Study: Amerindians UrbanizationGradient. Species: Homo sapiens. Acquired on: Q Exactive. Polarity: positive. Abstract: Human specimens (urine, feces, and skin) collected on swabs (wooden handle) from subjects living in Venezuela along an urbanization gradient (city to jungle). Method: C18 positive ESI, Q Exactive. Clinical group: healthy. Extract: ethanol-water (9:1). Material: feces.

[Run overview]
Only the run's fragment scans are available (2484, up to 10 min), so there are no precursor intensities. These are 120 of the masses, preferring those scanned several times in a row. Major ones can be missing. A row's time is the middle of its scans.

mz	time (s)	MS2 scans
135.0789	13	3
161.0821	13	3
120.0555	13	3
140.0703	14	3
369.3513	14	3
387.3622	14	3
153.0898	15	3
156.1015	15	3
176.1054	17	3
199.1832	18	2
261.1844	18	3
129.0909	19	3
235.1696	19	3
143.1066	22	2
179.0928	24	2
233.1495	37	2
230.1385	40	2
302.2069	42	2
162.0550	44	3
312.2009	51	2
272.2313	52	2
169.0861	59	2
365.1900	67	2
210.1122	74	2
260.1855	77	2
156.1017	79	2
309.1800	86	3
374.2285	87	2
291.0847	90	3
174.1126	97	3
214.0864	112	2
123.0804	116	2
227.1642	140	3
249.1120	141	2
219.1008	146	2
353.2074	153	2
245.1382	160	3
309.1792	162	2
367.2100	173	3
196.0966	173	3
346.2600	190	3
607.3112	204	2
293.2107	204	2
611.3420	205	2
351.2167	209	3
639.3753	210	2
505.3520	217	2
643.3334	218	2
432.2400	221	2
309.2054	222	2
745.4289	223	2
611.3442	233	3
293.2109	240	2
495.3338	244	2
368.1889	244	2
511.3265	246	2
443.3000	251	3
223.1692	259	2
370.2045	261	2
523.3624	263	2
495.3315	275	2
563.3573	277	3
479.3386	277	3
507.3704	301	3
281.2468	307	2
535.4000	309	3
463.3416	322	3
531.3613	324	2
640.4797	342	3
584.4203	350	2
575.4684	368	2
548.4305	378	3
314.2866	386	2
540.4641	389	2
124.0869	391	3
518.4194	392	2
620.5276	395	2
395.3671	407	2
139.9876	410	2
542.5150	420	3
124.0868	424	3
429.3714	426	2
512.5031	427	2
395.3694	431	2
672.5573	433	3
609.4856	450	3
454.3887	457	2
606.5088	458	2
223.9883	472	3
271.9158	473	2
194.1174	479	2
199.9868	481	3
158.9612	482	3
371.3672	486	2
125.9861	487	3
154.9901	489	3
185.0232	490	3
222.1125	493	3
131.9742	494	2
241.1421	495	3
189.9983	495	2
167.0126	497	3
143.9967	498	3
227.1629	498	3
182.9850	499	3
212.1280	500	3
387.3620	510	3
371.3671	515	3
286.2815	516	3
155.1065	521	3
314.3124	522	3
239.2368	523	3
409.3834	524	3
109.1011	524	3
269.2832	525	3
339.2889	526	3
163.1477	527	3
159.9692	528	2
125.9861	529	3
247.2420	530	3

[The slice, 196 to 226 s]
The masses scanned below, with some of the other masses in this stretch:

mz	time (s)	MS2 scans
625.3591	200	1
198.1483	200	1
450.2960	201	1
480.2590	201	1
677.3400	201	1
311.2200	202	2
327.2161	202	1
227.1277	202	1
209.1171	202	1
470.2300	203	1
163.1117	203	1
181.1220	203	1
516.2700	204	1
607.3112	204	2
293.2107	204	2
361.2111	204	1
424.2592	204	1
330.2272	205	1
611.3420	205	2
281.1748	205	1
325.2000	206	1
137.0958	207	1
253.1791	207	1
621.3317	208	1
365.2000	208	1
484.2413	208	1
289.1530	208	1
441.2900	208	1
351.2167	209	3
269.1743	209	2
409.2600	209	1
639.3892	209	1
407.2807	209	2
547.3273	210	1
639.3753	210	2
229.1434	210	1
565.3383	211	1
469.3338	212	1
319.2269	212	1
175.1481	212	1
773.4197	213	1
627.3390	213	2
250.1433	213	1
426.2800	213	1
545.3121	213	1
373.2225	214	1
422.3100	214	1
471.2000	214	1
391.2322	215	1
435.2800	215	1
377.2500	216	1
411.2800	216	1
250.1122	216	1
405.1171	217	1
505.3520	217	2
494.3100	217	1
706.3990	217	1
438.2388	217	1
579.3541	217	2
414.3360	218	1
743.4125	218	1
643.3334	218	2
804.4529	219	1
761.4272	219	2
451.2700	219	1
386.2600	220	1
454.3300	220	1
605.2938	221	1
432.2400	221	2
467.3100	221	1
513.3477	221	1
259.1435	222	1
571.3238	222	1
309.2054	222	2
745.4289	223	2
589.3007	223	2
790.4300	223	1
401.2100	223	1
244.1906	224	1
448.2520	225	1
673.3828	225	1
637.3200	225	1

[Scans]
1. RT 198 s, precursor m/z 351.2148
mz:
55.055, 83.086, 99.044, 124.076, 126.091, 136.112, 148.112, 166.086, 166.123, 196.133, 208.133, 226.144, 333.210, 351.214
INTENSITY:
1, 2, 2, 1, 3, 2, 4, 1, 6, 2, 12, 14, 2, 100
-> Tentative composition C20H31O5+. A better scan would help confirm this.

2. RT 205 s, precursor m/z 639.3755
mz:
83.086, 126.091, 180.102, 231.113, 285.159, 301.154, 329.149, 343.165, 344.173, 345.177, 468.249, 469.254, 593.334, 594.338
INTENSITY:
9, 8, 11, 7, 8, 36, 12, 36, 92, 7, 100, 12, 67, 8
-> Tentative composition C35H51N4O7+. Likely class: Tetrapyrroles and derivatives.
Assigned peaks:
- 593.334 C33H45N4O6+ (loss of C2H6O)
- 468.249 C26H34N3O5+ (loss of C9H17NO2)
- 343.165 C19H23N2O4+
- 329.149 C18H21N2O4+
- 301.154 C17H21N2O3+
- 285.159 C17H21N2O2+
- 231.113 C13H15N2O2+
- 180.102 C10H14NO2+
- 126.091 C7H12NO+
- 83.086 C6H11+

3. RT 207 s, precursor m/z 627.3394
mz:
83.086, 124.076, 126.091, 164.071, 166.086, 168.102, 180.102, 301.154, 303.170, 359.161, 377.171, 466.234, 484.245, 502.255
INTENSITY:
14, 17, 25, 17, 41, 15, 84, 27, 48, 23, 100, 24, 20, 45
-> Ion C33H47N4O8+, likely [M+H]+ of C33H46N4O8; structure open.
Assigned peaks:
- 466.234 C26H32N3O5+ (loss of C7H15NO3)
- 377.171 C19H25N2O6+
- 359.161 C19H23N2O5+
- 303.170 C17H23N2O3+
- 301.154 C17H21N2O3+
- 180.102 C10H14NO2+
- 168.102 C9H14NO2+
- 166.086 C9H12NO2+
- 164.071 C9H10NO2+
- 126.091 C7H12NO+
- 124.076 C7H10NO+
- 83.086 C6H11+

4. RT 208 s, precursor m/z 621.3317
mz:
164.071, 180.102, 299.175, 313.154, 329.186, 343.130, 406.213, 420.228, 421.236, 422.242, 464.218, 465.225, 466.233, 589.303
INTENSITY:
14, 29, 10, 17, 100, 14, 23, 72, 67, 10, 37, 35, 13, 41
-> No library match. No confident formula.

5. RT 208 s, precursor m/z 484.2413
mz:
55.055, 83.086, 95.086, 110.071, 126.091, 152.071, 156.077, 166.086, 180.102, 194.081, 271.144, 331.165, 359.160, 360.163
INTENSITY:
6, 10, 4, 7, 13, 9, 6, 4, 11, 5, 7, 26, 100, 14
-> Composition C26H34N3O6+; not identified further.
Assigned peaks:
- 359.160 C19H23N2O5+ (loss of C7H11NO)
- 331.165 C18H23N2O4+ (loss of C8H11NO2)
- 271.144 C16H19N2O2+
- 194.081 C10H12NO3+
- 180.102 C10H14NO2+
- 166.086 C9H12NO2+
- 156.077 C6H10N3O2+
- 152.071 C8H10NO2+
- 126.091 C7H12NO+
- 110.071 C5H8N3+
- 95.086 C7H11+
- 83.086 C6H11+
- 55.055 C4H7+

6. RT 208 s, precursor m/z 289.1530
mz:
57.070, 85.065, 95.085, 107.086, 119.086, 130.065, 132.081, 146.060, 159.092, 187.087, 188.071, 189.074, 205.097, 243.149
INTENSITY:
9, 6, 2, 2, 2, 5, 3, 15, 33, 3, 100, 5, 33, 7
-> [M+H]+ of Trp-C5:0 (C16H20N2O3); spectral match. CCCCC(=O)NC(Cc1c[nH]c2ccccc12)C(=O)O Stereochemistry is not determined.
Assigned peaks:
- 243.149 C15H19N2O+ (loss of CH2O2)
- 205.097 C11H13N2O2+ (piece *NC(Cc1c[nH]c2ccccc12)C(=O)O)
- 188.071 C11H10NO2+ (piece *C(Cc1c[nH]c2ccccc12)C(=O)O)
- 187.087 C11H11N2O+ (loss of C5H10O2)
- 159.092 C10H11N2+ tryptophan immonium
- 146.060 C9H8NO+ (loss of C7H13NO2)
- 132.081 C9H10N+ (piece *Cc1c[nH]c2ccccc12)
- 130.065 C9H8N+ indolylmethyl (quinolinium)
- 85.065 C5H9O+ (piece *C(=O)CCCC)
- 57.070 C4H9+ (piece *CCCC)

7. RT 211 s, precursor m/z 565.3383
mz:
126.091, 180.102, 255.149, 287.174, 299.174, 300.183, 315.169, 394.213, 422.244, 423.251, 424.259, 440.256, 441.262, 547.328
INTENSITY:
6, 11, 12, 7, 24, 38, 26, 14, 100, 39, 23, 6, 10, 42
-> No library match. Ranked ion formulas (unconfirmed): C32H45N4O5+ 0.22. Mass differences fit H2O to 547.328.

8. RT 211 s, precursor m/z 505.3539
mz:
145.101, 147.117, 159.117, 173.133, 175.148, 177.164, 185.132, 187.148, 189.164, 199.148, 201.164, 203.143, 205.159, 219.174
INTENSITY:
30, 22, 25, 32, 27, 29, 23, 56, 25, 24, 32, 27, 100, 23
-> Ion C30H49O6+, likely [M+H]+ of C30H48O6; structure open.
Assigned peaks:
- 219.174 C15H23O+
- 205.159 C14H21O+
- 203.143 C14H19O+
- 201.164 C15H21+
- 199.148 C15H19+
- 189.164 C14H21+
- 187.148 C14H19+
- 185.132 C14H17+
- 177.164 C13H21+
- 175.148 C13H19+
- 173.133 C13H17+
- 159.117 C12H15+
- 147.117 C11H15+
- 145.101 C11H13+
Structure candidates for C30H48O6 [M+H]+, most likely first:
- Myrianthic acid, CC1CCC2(C(=O)O)CCC3(C)C(=CCC4C5(C)CC(O)C(O)C(C)(CO)C5CCC43C)C2C1(C)O, p=15%
- Arjungenin, CC1(C)CCC2(C(=O)O)CCC3(C)C(=CCC4C5(C)CC(O)C(O)C(C)(CO)C5CCC43C)C2C1O, p=10%
- 1,2,3,19-Tetrahydroxyurs-12-en-28-oic acid, CC1CCC2(C(=O)O)CCC3(C)C(=CCC4C5(C)C(O)C(O)C(O)C(C)(C)C5CCC43C)C2C1(C)O, p=4%
- other, p=71%

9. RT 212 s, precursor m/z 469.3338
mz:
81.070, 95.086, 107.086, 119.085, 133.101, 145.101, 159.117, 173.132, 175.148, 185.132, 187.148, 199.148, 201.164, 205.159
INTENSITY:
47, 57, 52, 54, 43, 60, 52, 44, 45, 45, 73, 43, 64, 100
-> Tentative composition C30H45O4+. A better scan would help confirm this.
Assigned peaks:
- 205.159 C14H21O+
- 201.164 C15H21+
- 199.148 C15H19+
- 187.148 C14H19+
- 185.132 C14H17+
- 175.148 C13H19+
- 173.132 C13H17+
- 159.117 C12H15+
- 145.101 C11H13+
- 119.085 C9H11+
- 107.086 C8H11+
- 95.086 C7H11+
- 81.070 C6H9+

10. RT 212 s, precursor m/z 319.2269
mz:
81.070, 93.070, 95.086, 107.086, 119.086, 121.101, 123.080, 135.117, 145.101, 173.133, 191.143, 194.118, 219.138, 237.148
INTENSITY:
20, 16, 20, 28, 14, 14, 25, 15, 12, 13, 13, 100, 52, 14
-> Composition C20H31O3+; not identified further.
Assigned peaks:
- 237.148 C14H21O3+ (loss of C6H10)
- 219.138 C14H19O2+ (loss of C6H12O)
- 191.143 C13H19O+ (loss of C7H12O2)
- 173.133 C13H17+ (loss of C7H14O3)
- 145.101 C11H13+ (loss of C9H18O3)
- 123.080 C8H11O+ (loss of C12H20O2)
- 119.086 C9H11+
- 107.086 C8H11+
- 95.086 C7H11+
- 93.070 C7H9+
- 81.070 C6H9+

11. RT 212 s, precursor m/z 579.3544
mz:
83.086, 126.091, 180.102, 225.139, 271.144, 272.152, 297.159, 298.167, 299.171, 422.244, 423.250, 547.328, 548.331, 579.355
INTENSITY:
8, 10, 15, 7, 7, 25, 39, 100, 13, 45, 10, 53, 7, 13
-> Tentative composition C33H47N4O5+.
Assigned peaks:
- 579.355 precursor
- 547.328 C32H43N4O4+ (loss of CH4O)
- 422.244 C25H32N3O3+ (loss of C8H15NO2)
- 298.167 C15H24NO5+
- 297.159 C18H21N2O2+
- 272.152 C16H20N2O2+•
- 271.144 C16H19N2O2+
- 225.139 C15H17N2+
- 180.102 C10H14NO2+
- 126.091 C7H12NO+
- 83.086 C6H11+

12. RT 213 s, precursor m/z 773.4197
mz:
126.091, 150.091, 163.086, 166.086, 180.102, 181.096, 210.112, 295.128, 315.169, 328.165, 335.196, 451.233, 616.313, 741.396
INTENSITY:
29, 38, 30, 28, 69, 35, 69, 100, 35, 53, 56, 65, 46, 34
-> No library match. No confident formula. Mass differences fit CH4O to 741.396.

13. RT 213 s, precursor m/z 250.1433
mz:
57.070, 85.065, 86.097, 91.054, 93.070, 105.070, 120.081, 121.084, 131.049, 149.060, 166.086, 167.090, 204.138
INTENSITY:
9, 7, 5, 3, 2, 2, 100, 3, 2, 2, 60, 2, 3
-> Composition C14H20NO3+; not identified further.
Assigned peaks:
- 166.086 C9H12NO2+ (loss of C5H8O)
- 120.081 C8H10N+ (loss of C6H10O3)
- 86.097 C5H12N+ (loss of C9H8O3)
- 85.065 C5H9O+ (loss of C9H11NO2)
- 57.070 C4H9+ (loss of C10H11NO3)

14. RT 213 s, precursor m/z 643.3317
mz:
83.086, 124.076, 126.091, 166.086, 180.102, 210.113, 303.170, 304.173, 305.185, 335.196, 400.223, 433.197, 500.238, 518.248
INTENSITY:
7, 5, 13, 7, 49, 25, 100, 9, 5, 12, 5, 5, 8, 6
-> Tentative composition C28H47N6O11+. The call may need more than this one scan.
Assigned peaks:
- 433.197 C22H29N2O7+
- 400.223 C22H30N3O4+
- 305.185 C17H25N2O3+
- 303.170 C17H23N2O3+
- 210.113 C11H16NO3+
- 180.102 C10H14NO2+
- 166.086 C9H12NO2+
- 126.091 C7H12NO+
- 124.076 C7H10NO+
- 83.086 C6H11+

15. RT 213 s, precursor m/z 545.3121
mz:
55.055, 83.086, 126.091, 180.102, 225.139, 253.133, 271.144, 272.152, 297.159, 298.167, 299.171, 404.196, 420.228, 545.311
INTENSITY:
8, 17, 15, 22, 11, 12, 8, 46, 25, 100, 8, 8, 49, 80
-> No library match. No confident formula. Fragments with one fitting formula: 83.086 C6H11+, 55.055 C4H7+.

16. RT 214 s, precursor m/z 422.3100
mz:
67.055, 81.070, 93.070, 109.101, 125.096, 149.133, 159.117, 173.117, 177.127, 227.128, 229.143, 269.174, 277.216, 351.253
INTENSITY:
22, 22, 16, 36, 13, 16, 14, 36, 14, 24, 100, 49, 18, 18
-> Likely the lipid MG 18:1;O3 (C21H40O7, [M+NH4]+).
Assigned peaks:
- 351.253 C21H35O4+
- 277.216 C18H29O2+
- 229.143 C12H21O4+
- 227.128 C12H19O4+
- 177.127 C12H17O+
- 173.117 C9H17O3+
- 159.117 C12H15+
- 149.133 C11H17+
- 125.096 C8H13O+
- 109.101 C8H13+
- 93.070 C7H9+
- 81.070 C6H9+
- 67.055 C5H7+

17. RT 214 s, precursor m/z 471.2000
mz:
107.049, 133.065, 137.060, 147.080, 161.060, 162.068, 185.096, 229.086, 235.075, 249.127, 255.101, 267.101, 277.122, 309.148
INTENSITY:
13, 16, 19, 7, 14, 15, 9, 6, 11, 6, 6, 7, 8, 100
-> Tentative composition C26H31O8+.
Assigned peaks:
- 309.148 C20H21O3+ (loss of C6H10O5)
- 277.122 C19H17O2+ (loss of C7H14O6)
- 267.101 C17H15O3+
- 255.101 C16H15O3+
- 249.127 C18H17O+
- 235.075 C16H11O2+
- 229.086 C14H13O3+
- 185.096 C13H13O+
- 162.068 C10H10O2+•
- 161.060 C10H9O2+
- 147.080 C10H11O+
- 137.060 C8H9O2+
- 133.065 C9H9O+
- 107.049 C7H7O+

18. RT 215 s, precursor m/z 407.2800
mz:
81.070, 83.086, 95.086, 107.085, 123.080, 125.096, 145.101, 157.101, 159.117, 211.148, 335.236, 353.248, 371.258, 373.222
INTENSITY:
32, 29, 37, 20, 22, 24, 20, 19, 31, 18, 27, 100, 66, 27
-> Ion C24H39O5+, likely [M+H]+ of C24H38O5; structure open. Likely class: Steroids and steroid derivatives.
Assigned peaks:
- 371.258 C24H35O3+ (loss of 2 H2O)
- 353.248 C24H33O2+ (loss of 3 H2O)
- 335.236 C24H31O+
- 211.148 C16H19+
- 159.117 C12H15+
- 157.101 C12H13+
- 145.101 C11H13+
- 125.096 C8H13O+
- 123.080 C8H11O+
- 107.085 C8H11+
- 95.086 C7H11+
- 83.086 C6H11+
- 81.070 C6H9+
Structure candidates for C24H38O5 [M+H]+, most likely first:
- CC(CCC(=O)O)C1CCC2C3C(=O)C(O)C4CC(O)CCC4(C)C3CCC12C, p=14%
- 3alpha,12beta-Dihydroxy-11-oxo-5beta-cholan-24-oic Acid, CC(CCC(=O)O)C1CCC2C3CCC4CC(O)CCC4(C)C3C(=O)C(O)C12C, p=6%
- 7-Ketodeoxycholic acid, CC(CCC(=O)O)C1CCC2C3C(=O)CC4CC(O)CCC4(C)C3CC(O)C12C, p=4%
- CC(CCC(=O)O)C1CCC2C3CCC4CC(O)CCC4(C)C3CC(=O)OC12C, p=4%
- other, p=72%

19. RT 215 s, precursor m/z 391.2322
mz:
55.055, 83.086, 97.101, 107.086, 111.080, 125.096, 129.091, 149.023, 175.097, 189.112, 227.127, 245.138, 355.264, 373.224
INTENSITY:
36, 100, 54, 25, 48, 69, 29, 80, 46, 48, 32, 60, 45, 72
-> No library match. Ranked ion formulas (unconfirmed): C20H31N4O4+ 0.10. Mass differences fit H2O to 373.224. Fragments with one fitting formula: 107.086 C8H11+, 97.101 C7H13+, 83.086 C6H11+, 55.055 C4H7+.

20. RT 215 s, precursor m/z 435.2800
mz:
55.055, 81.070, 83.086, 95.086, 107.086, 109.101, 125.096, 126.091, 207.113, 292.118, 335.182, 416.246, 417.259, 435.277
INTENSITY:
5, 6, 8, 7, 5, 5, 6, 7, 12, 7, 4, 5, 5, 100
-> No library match. No confident formula. Fragments with one fitting formula: 109.101 C8H13+, 107.086 C8H11+, 95.086 C7H11+, 83.086 C6H11+, 81.070 C6H9+, 55.055 C4H7+.

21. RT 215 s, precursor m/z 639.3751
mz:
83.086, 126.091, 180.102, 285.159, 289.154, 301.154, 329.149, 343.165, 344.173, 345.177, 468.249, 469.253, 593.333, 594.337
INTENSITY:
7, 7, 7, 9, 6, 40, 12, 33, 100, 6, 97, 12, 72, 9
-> Tentative composition C35H51N4O7+.
Assigned peaks:
- 593.333 C33H45N4O6+ (loss of C2H6O)
- 468.249 C26H34N3O5+ (loss of C9H17NO2)
- 343.165 C19H23N2O4+
- 329.149 C18H21N2O4+
- 301.154 C17H21N2O3+
- 289.154 C16H21N2O3+
- 285.159 C17H21N2O2+
- 180.102 C10H14NO2+
- 126.091 C7H12NO+
- 83.086 C6H11+

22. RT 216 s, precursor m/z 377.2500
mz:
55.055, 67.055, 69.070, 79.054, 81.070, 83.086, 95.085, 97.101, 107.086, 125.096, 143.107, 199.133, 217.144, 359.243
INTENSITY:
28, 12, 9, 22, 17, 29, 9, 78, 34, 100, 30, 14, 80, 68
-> Tentative composition C19H37O7+.
Assigned peaks:
- 359.243 C19H35O6+ (loss of H2O)
- 217.144 C11H21O4+ (loss of C8H16O3)
- 199.133 C11H19O3+ (loss of C8H18O4)
- 143.107 C8H15O2+
- 125.096 C8H13O+
- 107.086 C8H11+
- 97.101 C7H13+
- 95.085 C7H11+
- 83.086 C6H11+
- 81.070 C6H9+
- 79.054 C6H7+
- 69.070 C5H9+
- 67.055 C5H7+
- 55.055 C4H7+

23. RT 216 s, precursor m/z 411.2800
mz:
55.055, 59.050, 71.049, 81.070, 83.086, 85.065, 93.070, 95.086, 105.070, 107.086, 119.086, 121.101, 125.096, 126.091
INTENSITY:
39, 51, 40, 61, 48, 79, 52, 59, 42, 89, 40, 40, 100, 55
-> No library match. No confident formula. Fragments with one fitting formula: 119.086 C9H11+, 107.086 C8H11+, 105.070 C8H9+, 95.086 C7H11+, 93.070 C7H9+, 83.086 C6H11+, 81.070 C6H9+, 59.050 C3H7O+, 55.055 C4H7+.

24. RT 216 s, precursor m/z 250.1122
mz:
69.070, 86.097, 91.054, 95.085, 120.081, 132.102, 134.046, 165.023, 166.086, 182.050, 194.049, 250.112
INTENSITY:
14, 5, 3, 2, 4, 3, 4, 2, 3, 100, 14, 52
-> [M+H]+ of C11H15N5S; best candidate, uncertain: N-(3-methylbut-2-enyl)-2-methylsulfanyl-7H-purin-6-amine, CSc1nc(NCC=C(C)C)c2[nH]cnc2n1.
Assigned peaks:
- 250.112 precursor
- 194.049 C7H8N5S+ (loss of C4H8)
- 182.050 C6H8N5S+ (loss of C5H8)
- 134.046 C5H4N5+ (loss of C6H12S)
- 120.081 C8H10N+ (loss of C3H6N4S)
- 86.097 C5H12N+ (loss of C6H4N4S)
- 69.070 C5H9+ (loss of C6H7N5S)
Structure candidates for C11H15N5S [M+H]+, most likely first:
- N-(3-methylbut-2-enyl)-2-methylsulfanyl-7H-purin-6-amine, CSc1nc(NCC=C(C)C)c2[nH]cnc2n1, p=60%
- other, p=40%

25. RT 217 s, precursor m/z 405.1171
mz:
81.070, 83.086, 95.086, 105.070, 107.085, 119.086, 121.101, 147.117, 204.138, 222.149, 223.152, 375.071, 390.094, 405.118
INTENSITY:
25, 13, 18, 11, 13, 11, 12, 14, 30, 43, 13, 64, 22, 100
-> Ion C20H21O9+, likely [M+H]+ of C20H20O9; structure open. A better scan would help confirm this.
Assigned peaks:
- 405.118 precursor
- 390.094 C19H18O9+•
- 375.071 C18H15O9+ (loss of C2H6)
- 147.117 C11H15+
- 119.086 C9H11+
- 107.085 C8H11+
- 105.070 C8H9+
- 95.086 C7H11+
- 83.086 C6H11+
- 81.070 C6H9+

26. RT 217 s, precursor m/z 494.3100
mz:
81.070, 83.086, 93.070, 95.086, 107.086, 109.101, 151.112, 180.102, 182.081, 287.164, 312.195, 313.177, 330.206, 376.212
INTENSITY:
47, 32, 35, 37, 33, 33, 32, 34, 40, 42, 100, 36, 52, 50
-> Ion C27H44NO7+, likely [M+H]+ of C27H43NO7; structure open. A better scan would help confirm this.
Assigned peaks:
- 376.212 C21H30NO5+ (loss of C6H14O2)
- 330.206 C20H28NO3+ (loss of C7H16O4)
- 312.195 C17H28O5+•
- 287.164 C18H23O3+
- 182.081 C9H12NO3+
- 180.102 C10H14NO2+
- 151.112 C10H15O+
- 109.101 C8H13+
- 107.086 C8H11+
- 95.086 C7H11+
- 93.070 C7H9+
- 83.086 C6H11+
- 81.070 C6H9+

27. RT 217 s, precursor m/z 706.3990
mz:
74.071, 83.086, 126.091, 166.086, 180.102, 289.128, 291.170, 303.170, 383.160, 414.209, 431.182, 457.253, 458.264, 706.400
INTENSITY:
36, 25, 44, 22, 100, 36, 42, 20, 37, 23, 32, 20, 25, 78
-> Tentative composition C32H61NNaO14+. This ion alone may not settle the call.
Assigned peaks:
- 706.400 precursor
- 414.209 C18H33NNaO8+
- 289.128 C13H21O7+
- 180.102 C10H14NO2+
- 166.086 C9H12NO2+
- 126.091 C7H12NO+
- 83.086 C6H11+

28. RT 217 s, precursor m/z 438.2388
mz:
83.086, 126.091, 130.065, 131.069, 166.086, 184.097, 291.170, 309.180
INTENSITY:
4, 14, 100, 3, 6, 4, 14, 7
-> Ion C25H32N3O4+, likely [M+H]+ of C25H31N3O4; structure open.
Assigned peaks:
- 309.180 C16H25N2O4+ (loss of C9H7N)
- 291.170 C16H23N2O3+ (loss of C9H9NO)
- 166.086 C9H12NO2+
- 130.065 C9H8N+
- 126.091 C7H12NO+
- 83.086 C6H11+

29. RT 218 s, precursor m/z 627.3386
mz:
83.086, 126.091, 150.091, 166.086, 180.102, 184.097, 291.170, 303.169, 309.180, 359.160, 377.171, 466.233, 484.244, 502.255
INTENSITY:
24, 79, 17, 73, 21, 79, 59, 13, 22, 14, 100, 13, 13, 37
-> Ion C33H47N4O8+, likely [M+H]+ of C33H46N4O8; structure open. Likely class: Tetrapyrroles and derivatives.
Assigned peaks:
- 502.255 C26H36N3O7+ (loss of C7H11NO)
- 484.244 C26H34N3O6+ (loss of C7H13NO2)
- 466.233 C26H32N3O5+ (loss of C7H15NO3)
- 377.171 C19H25N2O6+
- 359.160 C19H23N2O5+
- 309.180 C16H25N2O4+
- 303.169 C17H23N2O3+
- 291.170 C16H23N2O3+
- 184.097 C9H14NO3+
- 180.102 C10H14NO2+
- 166.086 C9H12NO2+
- 150.091 C9H12NO+
- 126.091 C7H12NO+
- 83.086 C6H11+

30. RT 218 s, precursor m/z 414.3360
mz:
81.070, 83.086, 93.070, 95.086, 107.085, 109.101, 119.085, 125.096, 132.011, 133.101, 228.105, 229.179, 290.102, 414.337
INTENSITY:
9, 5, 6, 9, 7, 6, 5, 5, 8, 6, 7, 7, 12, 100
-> Tentative composition C27H44NO2+.
Assigned peaks:
- 414.337 precursor
- 125.096 C8H13O+
- 119.085 C9H11+
- 109.101 C8H13+
- 107.085 C8H11+
- 95.086 C7H11+
- 93.070 C7H9+
- 83.086 C6H11+
- 81.070 C6H9+

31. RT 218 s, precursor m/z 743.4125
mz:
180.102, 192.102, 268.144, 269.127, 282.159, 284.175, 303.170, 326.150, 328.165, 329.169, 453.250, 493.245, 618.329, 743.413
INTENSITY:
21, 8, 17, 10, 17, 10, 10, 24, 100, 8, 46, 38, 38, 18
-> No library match. No confident formula.

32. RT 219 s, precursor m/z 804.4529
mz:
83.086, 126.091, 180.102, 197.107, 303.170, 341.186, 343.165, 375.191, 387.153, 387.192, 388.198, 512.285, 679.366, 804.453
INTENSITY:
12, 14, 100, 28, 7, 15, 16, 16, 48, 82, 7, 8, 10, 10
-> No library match. No confident formula. Fragments with one fitting formula: 83.086 C6H11+.

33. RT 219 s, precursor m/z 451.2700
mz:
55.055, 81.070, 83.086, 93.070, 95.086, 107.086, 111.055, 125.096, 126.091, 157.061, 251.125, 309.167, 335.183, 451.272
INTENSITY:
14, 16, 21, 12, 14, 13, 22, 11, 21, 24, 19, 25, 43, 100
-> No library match. No confident formula. Fragments with one fitting formula: 111.055 C5H7N2O+, 107.086 C8H11+, 95.086 C7H11+, 93.070 C7H9+, 83.086 C6H11+, 81.070 C6H9+, 55.055 C4H7+.

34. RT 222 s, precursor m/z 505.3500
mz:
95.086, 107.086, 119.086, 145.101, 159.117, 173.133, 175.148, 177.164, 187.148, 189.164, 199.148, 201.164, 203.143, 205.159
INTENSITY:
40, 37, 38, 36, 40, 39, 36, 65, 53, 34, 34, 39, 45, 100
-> Ion C30H49O6+, likely [M+H]+ of C30H48O6; structure open.
Assigned peaks:
- 205.159 C14H21O+
- 203.143 C14H19O+
- 201.164 C15H21+
- 199.148 C15H19+
- 189.164 C14H21+
- 187.148 C14H19+
- 177.164 C13H21+
- 175.148 C13H19+
- 173.133 C13H17+
- 159.117 C12H15+
- 145.101 C11H13+
- 119.086 C9H11+
- 107.086 C8H11+
- 95.086 C7H11+
Structure candidates for C30H48O6 [M+H]+, most likely first:
- Myrianthic acid, CC1CCC2(C(=O)O)CCC3(C)C(=CCC4C5(C)CC(O)C(O)C(C)(CO)C5CCC43C)C2C1(C)O, p=15%
- Arjungenin, CC1(C)CCC2(C(=O)O)CCC3(C)C(=CCC4C5(C)CC(O)C(O)C(C)(CO)C5CCC43C)C2C1O, p=10%
- 1,2,3,19-Tetrahydroxyurs-12-en-28-oic acid, CC1CCC2(C(=O)O)CCC3(C)C(=CCC4C5(C)C(O)C(O)C(O)C(C)(C)C5CCC43C)C2C1(C)O, p=4%
- other, p=71%

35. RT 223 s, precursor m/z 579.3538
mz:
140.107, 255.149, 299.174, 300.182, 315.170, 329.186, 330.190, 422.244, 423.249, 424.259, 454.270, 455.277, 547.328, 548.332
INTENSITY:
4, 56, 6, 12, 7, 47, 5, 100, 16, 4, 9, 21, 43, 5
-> Tentative composition C33H47N4O5+. A better scan would help confirm this.
Assigned peaks:
- 547.328 C32H43N4O4+ (loss of CH4O)
- 455.277 C28H39O5+ (loss of C5H8N4)
- 454.270 C26H36N3O4+ (loss of C7H11NO)
- 424.259 C25H34N3O3+ (loss of C8H13NO2)
- 422.244 C25H32N3O3+ (loss of C8H15NO2)
- 329.186 C19H25N2O3+
- 315.170 C18H23N2O3+
- 300.182 C15H26NO5+
- 299.174 C18H23N2O2+
- 255.149 C16H19N2O+

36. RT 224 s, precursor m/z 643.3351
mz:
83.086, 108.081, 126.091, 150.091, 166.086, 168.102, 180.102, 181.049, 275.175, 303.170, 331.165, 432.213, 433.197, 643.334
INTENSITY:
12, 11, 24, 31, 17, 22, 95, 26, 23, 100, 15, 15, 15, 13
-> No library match. No confident formula. Fragments with one fitting formula: 108.081 C7H10N+, 83.086 C6H11+.

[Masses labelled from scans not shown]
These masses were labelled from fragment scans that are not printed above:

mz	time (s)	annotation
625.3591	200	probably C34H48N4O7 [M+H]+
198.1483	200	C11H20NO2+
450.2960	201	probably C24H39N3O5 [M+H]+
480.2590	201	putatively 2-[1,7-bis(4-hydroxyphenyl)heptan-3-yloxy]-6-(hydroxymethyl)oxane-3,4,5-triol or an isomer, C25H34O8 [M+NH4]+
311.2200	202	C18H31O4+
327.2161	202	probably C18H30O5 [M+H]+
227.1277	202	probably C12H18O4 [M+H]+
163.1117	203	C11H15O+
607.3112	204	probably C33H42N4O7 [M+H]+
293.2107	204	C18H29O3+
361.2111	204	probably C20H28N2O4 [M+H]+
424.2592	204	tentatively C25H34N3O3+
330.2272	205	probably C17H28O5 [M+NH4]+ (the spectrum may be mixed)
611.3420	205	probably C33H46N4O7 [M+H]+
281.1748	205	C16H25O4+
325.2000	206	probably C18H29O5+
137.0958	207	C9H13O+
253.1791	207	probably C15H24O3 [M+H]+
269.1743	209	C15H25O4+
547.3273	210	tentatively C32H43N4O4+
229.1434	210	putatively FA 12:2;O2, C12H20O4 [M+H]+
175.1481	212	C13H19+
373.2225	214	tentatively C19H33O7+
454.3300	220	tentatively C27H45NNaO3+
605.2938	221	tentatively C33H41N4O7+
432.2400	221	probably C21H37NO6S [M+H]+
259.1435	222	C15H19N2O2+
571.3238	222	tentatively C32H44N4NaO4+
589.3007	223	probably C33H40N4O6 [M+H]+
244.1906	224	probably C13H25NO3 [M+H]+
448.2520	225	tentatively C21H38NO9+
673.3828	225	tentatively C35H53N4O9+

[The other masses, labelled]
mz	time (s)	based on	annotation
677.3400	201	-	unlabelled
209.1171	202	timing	probably [M+H-H2O]+ of the molecule that gives 227.1277 (C12H18O4)
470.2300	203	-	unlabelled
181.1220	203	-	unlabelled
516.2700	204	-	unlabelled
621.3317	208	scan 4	unlabelled
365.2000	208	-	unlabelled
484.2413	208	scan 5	C26H34N3O6+
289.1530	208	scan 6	putatively Trp-C5:0, C16H20N2O3 [M+H]+
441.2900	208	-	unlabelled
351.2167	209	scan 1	tentatively C20H31O5+
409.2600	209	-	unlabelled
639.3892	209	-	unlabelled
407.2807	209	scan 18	probably C24H38O5 [M+H]+
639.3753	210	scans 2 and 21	tentatively C35H51N4O7+
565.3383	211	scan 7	unlabelled
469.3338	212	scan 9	tentatively C30H45O4+
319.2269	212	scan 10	C20H31O3+
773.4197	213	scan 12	unlabelled
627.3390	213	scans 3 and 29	probably C33H46N4O8 [M+H]+
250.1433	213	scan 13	C14H20NO3+
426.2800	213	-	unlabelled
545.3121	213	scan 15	unlabelled
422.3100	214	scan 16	likely MG 18:1;O3, C21H40O7 [M+NH4]+
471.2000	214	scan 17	tentatively C26H31O8+
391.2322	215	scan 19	unlabelled
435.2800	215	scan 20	unlabelled
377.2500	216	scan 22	tentatively C19H37O7+
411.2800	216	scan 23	unlabelled
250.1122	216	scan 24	tentatively N-(3-methylbut-2-enyl)-2-methylsulfanyl-7H-purin-6-amine, C11H15N5S [M+H]+
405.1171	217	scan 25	probably C20H20O9 [M+H]+
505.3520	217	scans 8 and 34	probably C30H48O6 [M+H]+
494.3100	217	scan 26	probably C27H43NO7 [M+H]+
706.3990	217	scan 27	tentatively C32H61NNaO14+
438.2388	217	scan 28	probably C25H31N3O4 [M+H]+
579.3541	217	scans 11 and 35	tentatively C33H47N4O5+
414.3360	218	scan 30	tentatively C27H44NO2+
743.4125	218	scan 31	unlabelled
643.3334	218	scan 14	tentatively C28H47N6O11+
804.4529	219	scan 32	unlabelled
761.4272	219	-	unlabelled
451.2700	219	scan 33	unlabelled
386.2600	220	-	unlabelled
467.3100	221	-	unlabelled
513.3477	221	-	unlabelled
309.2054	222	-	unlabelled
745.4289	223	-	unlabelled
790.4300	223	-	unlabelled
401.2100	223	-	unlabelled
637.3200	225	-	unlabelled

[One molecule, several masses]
- At 202 s, 2 masses probably come from one molecule, C12H18O4: 227.1277 [M+H]+ and 209.1171 [M+H-H2O]+.